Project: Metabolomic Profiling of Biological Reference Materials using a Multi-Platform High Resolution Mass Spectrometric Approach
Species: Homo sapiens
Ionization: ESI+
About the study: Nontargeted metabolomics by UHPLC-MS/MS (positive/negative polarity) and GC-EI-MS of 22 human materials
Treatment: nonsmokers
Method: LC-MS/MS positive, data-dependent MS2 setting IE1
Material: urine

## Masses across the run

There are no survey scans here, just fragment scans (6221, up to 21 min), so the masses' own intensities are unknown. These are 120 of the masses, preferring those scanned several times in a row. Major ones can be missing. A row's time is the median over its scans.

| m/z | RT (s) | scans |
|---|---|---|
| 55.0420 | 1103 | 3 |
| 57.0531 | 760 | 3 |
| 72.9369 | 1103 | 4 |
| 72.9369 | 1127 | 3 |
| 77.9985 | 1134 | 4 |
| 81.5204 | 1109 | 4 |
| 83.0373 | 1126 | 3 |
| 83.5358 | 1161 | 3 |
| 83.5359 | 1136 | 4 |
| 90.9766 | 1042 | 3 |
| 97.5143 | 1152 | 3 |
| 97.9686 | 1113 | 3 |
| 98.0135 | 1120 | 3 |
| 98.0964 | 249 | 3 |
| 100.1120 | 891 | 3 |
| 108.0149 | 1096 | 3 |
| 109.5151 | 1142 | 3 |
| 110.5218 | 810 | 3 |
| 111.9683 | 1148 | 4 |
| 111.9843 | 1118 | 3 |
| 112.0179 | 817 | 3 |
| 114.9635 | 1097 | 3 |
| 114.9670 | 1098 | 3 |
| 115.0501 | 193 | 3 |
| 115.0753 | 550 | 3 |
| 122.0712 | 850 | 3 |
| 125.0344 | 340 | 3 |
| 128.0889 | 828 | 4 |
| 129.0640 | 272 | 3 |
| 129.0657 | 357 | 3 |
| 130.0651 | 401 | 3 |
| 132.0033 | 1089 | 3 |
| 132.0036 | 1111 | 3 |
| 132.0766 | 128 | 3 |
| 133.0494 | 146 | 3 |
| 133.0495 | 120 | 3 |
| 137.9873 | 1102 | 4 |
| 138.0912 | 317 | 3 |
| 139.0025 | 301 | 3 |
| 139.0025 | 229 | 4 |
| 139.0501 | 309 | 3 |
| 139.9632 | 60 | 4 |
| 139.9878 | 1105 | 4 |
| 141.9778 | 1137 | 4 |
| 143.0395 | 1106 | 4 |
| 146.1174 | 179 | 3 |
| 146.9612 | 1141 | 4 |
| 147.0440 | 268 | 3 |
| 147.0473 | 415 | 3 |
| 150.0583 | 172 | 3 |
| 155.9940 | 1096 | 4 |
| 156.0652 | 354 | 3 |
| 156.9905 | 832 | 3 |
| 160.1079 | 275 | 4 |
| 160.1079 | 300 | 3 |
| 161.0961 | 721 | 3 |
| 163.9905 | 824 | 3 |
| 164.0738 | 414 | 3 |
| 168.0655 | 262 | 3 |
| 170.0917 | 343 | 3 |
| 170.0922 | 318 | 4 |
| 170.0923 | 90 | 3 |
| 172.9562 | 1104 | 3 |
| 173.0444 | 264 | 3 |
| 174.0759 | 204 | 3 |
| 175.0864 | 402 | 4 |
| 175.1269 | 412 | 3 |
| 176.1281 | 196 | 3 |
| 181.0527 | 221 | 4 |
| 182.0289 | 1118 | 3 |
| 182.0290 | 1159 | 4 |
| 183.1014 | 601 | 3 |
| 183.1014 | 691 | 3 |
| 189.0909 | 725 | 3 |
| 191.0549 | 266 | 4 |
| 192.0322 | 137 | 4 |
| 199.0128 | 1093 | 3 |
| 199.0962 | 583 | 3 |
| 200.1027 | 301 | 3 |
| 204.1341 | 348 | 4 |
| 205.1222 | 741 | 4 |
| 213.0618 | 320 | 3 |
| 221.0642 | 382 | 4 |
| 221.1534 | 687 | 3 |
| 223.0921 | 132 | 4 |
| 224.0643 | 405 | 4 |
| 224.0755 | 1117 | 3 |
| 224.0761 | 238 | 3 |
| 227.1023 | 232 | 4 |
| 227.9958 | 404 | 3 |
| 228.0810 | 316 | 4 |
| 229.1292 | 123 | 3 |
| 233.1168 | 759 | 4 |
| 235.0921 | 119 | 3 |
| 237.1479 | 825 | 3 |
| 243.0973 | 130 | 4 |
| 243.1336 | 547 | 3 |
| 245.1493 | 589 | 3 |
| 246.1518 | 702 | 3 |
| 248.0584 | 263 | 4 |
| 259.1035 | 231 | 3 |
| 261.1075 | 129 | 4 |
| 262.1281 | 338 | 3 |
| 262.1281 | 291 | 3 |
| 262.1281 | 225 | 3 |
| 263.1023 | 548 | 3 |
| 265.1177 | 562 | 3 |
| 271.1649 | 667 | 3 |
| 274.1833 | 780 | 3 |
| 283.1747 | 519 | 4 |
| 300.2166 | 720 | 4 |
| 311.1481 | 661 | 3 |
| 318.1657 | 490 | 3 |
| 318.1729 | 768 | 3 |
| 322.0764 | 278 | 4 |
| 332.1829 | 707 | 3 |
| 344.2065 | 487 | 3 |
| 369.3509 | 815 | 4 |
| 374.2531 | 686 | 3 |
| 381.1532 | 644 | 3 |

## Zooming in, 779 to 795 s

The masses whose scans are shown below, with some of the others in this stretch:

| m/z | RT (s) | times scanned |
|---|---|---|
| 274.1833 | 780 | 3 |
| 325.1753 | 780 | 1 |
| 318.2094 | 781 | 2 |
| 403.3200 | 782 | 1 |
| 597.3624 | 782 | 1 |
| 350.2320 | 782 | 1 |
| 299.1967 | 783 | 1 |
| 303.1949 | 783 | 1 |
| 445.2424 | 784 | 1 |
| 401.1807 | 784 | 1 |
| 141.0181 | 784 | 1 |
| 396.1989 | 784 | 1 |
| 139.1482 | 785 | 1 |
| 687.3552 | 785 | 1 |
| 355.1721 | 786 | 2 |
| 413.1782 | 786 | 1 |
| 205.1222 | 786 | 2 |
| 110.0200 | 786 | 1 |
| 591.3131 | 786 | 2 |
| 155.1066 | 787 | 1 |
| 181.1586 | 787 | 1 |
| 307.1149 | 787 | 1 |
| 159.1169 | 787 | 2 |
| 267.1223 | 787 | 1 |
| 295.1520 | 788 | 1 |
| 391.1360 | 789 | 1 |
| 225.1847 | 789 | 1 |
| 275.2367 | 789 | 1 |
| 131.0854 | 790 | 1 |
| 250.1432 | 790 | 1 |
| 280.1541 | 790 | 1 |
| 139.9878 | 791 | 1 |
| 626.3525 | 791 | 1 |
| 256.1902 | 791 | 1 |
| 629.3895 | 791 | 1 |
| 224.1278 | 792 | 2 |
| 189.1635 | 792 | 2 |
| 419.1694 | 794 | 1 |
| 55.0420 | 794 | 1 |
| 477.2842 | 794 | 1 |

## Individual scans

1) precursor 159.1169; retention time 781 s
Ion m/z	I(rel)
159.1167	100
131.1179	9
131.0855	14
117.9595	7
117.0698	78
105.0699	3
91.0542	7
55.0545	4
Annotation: Ion formula C12H15+; adduct and structure open. May be an in-source fragment. (p = 0.99)

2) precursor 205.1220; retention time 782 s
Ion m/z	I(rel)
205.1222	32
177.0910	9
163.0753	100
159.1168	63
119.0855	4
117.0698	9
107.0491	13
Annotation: Ion formula C13H17O2+; adduct and structure open. (p = 1.00) Class: Phenylpropanoic acids.

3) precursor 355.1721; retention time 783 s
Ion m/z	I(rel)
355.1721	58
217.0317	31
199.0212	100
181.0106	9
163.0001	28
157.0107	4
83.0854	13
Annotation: Fragment formulas: 217.0317 C6H10NaO7+, 199.0212 C6H8NaO6+, 83.0854 C6H11+. Ion C16H28NaO7+, likely [M+Na]+ of C16H28O7; structure open. (p = 0.99). Class: Organooxygen compounds.
Possible structures for C16H28O7 [M+Na]+ (probability):
- 0.42 CC1CCC(C(C)C)C(OC2OC(C(=O)O)C(O)C(O)C2O)C1
- 0.58 none of these

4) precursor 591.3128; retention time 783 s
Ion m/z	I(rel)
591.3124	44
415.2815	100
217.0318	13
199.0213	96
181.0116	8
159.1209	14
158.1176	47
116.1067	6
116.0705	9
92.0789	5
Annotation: Losses from the precursor: C6H8O6 to 415.2815. Small ions: 158.1176 C8H16NO2+, 116.1067 C6H14NO+, 116.0705 C5H10NO2+. Formula: undetermined. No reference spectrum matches.

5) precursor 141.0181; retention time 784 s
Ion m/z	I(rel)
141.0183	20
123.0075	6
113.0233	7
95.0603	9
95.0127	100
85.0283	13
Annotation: Losses from the precursor: CH2O2 to 95.0127. Assigned product ions: 95.0127 C5H3O2+, 85.0283 C4H5O2+. Ion C6H5O4+, likely [M+H]+ of C6H4O4; structure open. (p = 0.78).
Possible structures for C6H4O4 [M+H]+ (probability):
- 0.13 2-(furan-2-yl)-2-oxoacetic acid, O=C(O)C(=O)c1ccco1
- 0.87 none of these

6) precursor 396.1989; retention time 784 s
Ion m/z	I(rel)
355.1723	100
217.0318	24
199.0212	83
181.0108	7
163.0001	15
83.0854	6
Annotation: Ion formula C18H31NNaO7+; adduct and structure open. Another ion of the same compound would help confirm this. (p = 0.97)

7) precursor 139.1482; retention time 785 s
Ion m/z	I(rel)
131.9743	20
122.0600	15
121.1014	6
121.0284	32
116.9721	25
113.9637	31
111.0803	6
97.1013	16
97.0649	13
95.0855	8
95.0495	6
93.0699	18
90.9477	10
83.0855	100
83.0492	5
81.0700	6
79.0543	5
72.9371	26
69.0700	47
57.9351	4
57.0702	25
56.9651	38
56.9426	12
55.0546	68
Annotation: Ion formula C10H19+; adduct and structure open. (p = 1.00).
Possible structures for C10H20O [M+H-H2O]+ (probability):
- 0.18 2,7-dimethyloct-6-en-2-ol, CC(C)=CCCCC(C)(C)O
- 0.13 Menthol(-), CC1CCC(C(C)C)C(O)C1
- 0.04 Dihydromyrcenol, C=CC(C)CCCC(C)(C)O
- 0.04 2-methylnon-6-en-2-ol, CCC=CCCCC(C)(C)O
- 0.61 none of these

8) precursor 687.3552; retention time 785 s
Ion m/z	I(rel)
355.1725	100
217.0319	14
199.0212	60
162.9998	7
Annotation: Comes out with scan 3, and the two masses fit one molecule, C16H28O7, as [M+Na]+ there and [2M+Na]+ here. The ion is then C32H56NaO14+.

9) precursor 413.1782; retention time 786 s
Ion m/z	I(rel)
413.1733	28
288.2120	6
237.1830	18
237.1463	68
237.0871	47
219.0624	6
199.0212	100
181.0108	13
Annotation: Ion C18H30NaO9+, likely [M+Na]+ of C18H30O9; structure open. (p = 0.95)

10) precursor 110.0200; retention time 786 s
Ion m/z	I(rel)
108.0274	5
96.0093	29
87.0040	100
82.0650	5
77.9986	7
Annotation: Likely inorganic or metal-containing ion. (p = 0.92)

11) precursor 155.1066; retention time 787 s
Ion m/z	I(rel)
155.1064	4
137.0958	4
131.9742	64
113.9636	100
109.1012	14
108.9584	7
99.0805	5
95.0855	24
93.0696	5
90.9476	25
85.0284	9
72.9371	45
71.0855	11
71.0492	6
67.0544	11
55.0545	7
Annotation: Losses from the precursor: CH2O2 to 109.1012, C2H4O2 to 95.0855. Ion C9H15O2+, likely [M+H]+ of C9H14O2; structure open. Much of the strong signal is not assigned to this ion.

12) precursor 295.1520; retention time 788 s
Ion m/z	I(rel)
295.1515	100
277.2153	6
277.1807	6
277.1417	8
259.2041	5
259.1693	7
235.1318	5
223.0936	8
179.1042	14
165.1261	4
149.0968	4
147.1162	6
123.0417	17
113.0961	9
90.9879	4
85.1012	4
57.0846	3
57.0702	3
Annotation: Losses from the precursor: H2O to 277.1417, C2H4O2 to 235.1318. Small ions: 147.1162 C11H15+, 113.0961 C7H13O+, 85.1012 C6H13+, 57.0702 C4H9+. Formula: undetermined. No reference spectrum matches.

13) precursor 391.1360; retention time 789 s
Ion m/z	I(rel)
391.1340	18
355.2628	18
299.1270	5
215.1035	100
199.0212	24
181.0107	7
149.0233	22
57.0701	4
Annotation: Losses from the precursor: C6H8O6 to 215.1035. Ion C18H24NaO8+, likely [M+Na]+ of C18H24O8; structure open. (p = 0.82)

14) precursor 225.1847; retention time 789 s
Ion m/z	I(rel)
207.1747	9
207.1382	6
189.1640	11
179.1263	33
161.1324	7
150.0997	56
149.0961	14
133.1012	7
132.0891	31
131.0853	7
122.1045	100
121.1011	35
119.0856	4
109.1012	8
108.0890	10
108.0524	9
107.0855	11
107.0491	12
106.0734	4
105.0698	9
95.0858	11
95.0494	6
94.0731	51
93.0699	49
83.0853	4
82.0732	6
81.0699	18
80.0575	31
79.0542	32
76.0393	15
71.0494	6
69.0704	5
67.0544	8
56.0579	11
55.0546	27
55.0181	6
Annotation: Losses from the precursor: 2 H2O to 189.1640. Fragment formulas: 121.1011 C9H13+, 93.0699 C7H9+, 79.0542 C6H7+. Ion formula probably C14H25O2+. Much of the strong signal is not assigned to this ion.

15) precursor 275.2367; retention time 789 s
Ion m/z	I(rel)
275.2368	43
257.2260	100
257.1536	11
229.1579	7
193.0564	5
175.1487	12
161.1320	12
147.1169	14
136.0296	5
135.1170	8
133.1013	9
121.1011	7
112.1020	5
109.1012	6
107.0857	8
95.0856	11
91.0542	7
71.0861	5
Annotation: Ion formula C19H31O+; adduct and structure open. (p = 1.00). Class: Steroids and steroid derivatives.
Possible structures for C19H30O [M+H]+ (probability):
- 0.38 Androstenol, CC12C=CCC1C1CCC3CC(O)CCC3(C)C1CC2
- 0.12 CC12CCC3C(CC=C4CCCCC43C)C1CC(O)C2
- 0.50 none of these

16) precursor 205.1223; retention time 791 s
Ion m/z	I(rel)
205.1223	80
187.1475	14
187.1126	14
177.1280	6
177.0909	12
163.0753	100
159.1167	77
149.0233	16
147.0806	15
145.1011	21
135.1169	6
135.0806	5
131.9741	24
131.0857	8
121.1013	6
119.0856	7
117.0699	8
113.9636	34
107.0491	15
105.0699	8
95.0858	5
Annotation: Losses from the precursor: H2O to 187.1126, C3H6 to 163.0753, CH2O2 to 159.1167, C2H4O2 to 145.1011. Assigned ions: 163.0753 C10H11O2+, 159.1167 C12H15+, 145.1011 C11H13+. Tentatively 2-Hydroxyibuprofen, CC(C(=O)O)c1ccc(CC(C)(C)O)cc1 (C13H18O3, [M+H-H2O]+). (p = 0.55). Class: Phenylpropanoic acids.
Possible structures for C13H18O3 [M+H-H2O]+ (probability):
- 0.55 2-Hydroxyibuprofen, CC(C(=O)O)c1ccc(CC(C)(C)O)cc1
- 0.03 1-Hydroxyibuprofen, CC(C(=O)O)c1ccc(C(O)C(C)C)cc1
- 0.42 none of these

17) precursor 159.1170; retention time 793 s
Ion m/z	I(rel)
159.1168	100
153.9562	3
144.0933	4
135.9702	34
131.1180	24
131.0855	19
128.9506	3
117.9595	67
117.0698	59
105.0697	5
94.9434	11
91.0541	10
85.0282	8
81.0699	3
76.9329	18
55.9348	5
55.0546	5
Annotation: Losses from the precursor: C2H4 to 131.0855, C3H6 to 117.0698, C5H8 to 91.0541. Ion formula probably C12H15+. May be an in-source fragment.

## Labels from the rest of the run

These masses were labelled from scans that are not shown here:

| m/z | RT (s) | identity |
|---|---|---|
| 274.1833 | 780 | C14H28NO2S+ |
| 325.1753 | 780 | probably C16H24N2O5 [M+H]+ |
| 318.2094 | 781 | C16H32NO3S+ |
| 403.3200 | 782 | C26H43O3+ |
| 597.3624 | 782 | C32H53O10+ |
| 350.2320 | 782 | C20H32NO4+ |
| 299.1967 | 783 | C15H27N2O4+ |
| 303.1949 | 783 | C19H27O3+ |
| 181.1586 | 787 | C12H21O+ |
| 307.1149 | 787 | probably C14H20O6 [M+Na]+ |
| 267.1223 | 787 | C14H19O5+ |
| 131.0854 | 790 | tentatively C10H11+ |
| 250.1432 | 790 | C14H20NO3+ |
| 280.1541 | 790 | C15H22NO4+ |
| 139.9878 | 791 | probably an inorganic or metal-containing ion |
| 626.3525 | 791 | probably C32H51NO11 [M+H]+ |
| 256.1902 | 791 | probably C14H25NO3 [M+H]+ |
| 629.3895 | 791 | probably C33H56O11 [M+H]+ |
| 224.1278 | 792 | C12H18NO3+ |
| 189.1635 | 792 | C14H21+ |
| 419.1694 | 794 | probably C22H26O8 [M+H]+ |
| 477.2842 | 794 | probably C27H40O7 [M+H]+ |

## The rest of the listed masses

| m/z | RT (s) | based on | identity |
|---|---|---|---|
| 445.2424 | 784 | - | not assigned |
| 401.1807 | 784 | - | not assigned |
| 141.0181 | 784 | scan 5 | probably C6H4O4 [M+H]+ |
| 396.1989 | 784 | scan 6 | probably C18H31NNaO7+ |
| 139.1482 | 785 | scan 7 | C10H19+ |
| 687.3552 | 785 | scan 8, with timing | probably [2M+Na]+ of the molecule that gives 355.1721 (C16H28O7) |
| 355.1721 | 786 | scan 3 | probably C16H28O7 [M+Na]+ |
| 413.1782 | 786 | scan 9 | probably C18H30O9 [M+Na]+ |
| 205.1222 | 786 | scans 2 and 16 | tentatively 2-Hydroxyibuprofen, C13H18O3 [M+H-H2O]+ |
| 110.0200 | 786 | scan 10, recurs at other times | probably an inorganic or metal-containing ion (perhaps background, or a peak's tail) |
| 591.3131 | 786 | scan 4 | not assigned |
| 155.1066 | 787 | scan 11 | probably C9H14O2 [M+H]+ (the spectrum may be mixed) |
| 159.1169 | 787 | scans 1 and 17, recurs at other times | C12H15+ (perhaps background, or a peak's tail) |
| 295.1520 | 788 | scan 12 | not assigned |
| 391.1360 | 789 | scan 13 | probably C18H24O8 [M+Na]+ |
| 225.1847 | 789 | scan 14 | tentatively C14H25O2+ (the spectrum may be mixed) |
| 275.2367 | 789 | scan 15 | C19H31O+ |
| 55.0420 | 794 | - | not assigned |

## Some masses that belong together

- At 786 s, 2 masses probably come from one molecule, C16H28O7: 355.1721 [M+Na]+ and 687.3552 [2M+Na]+.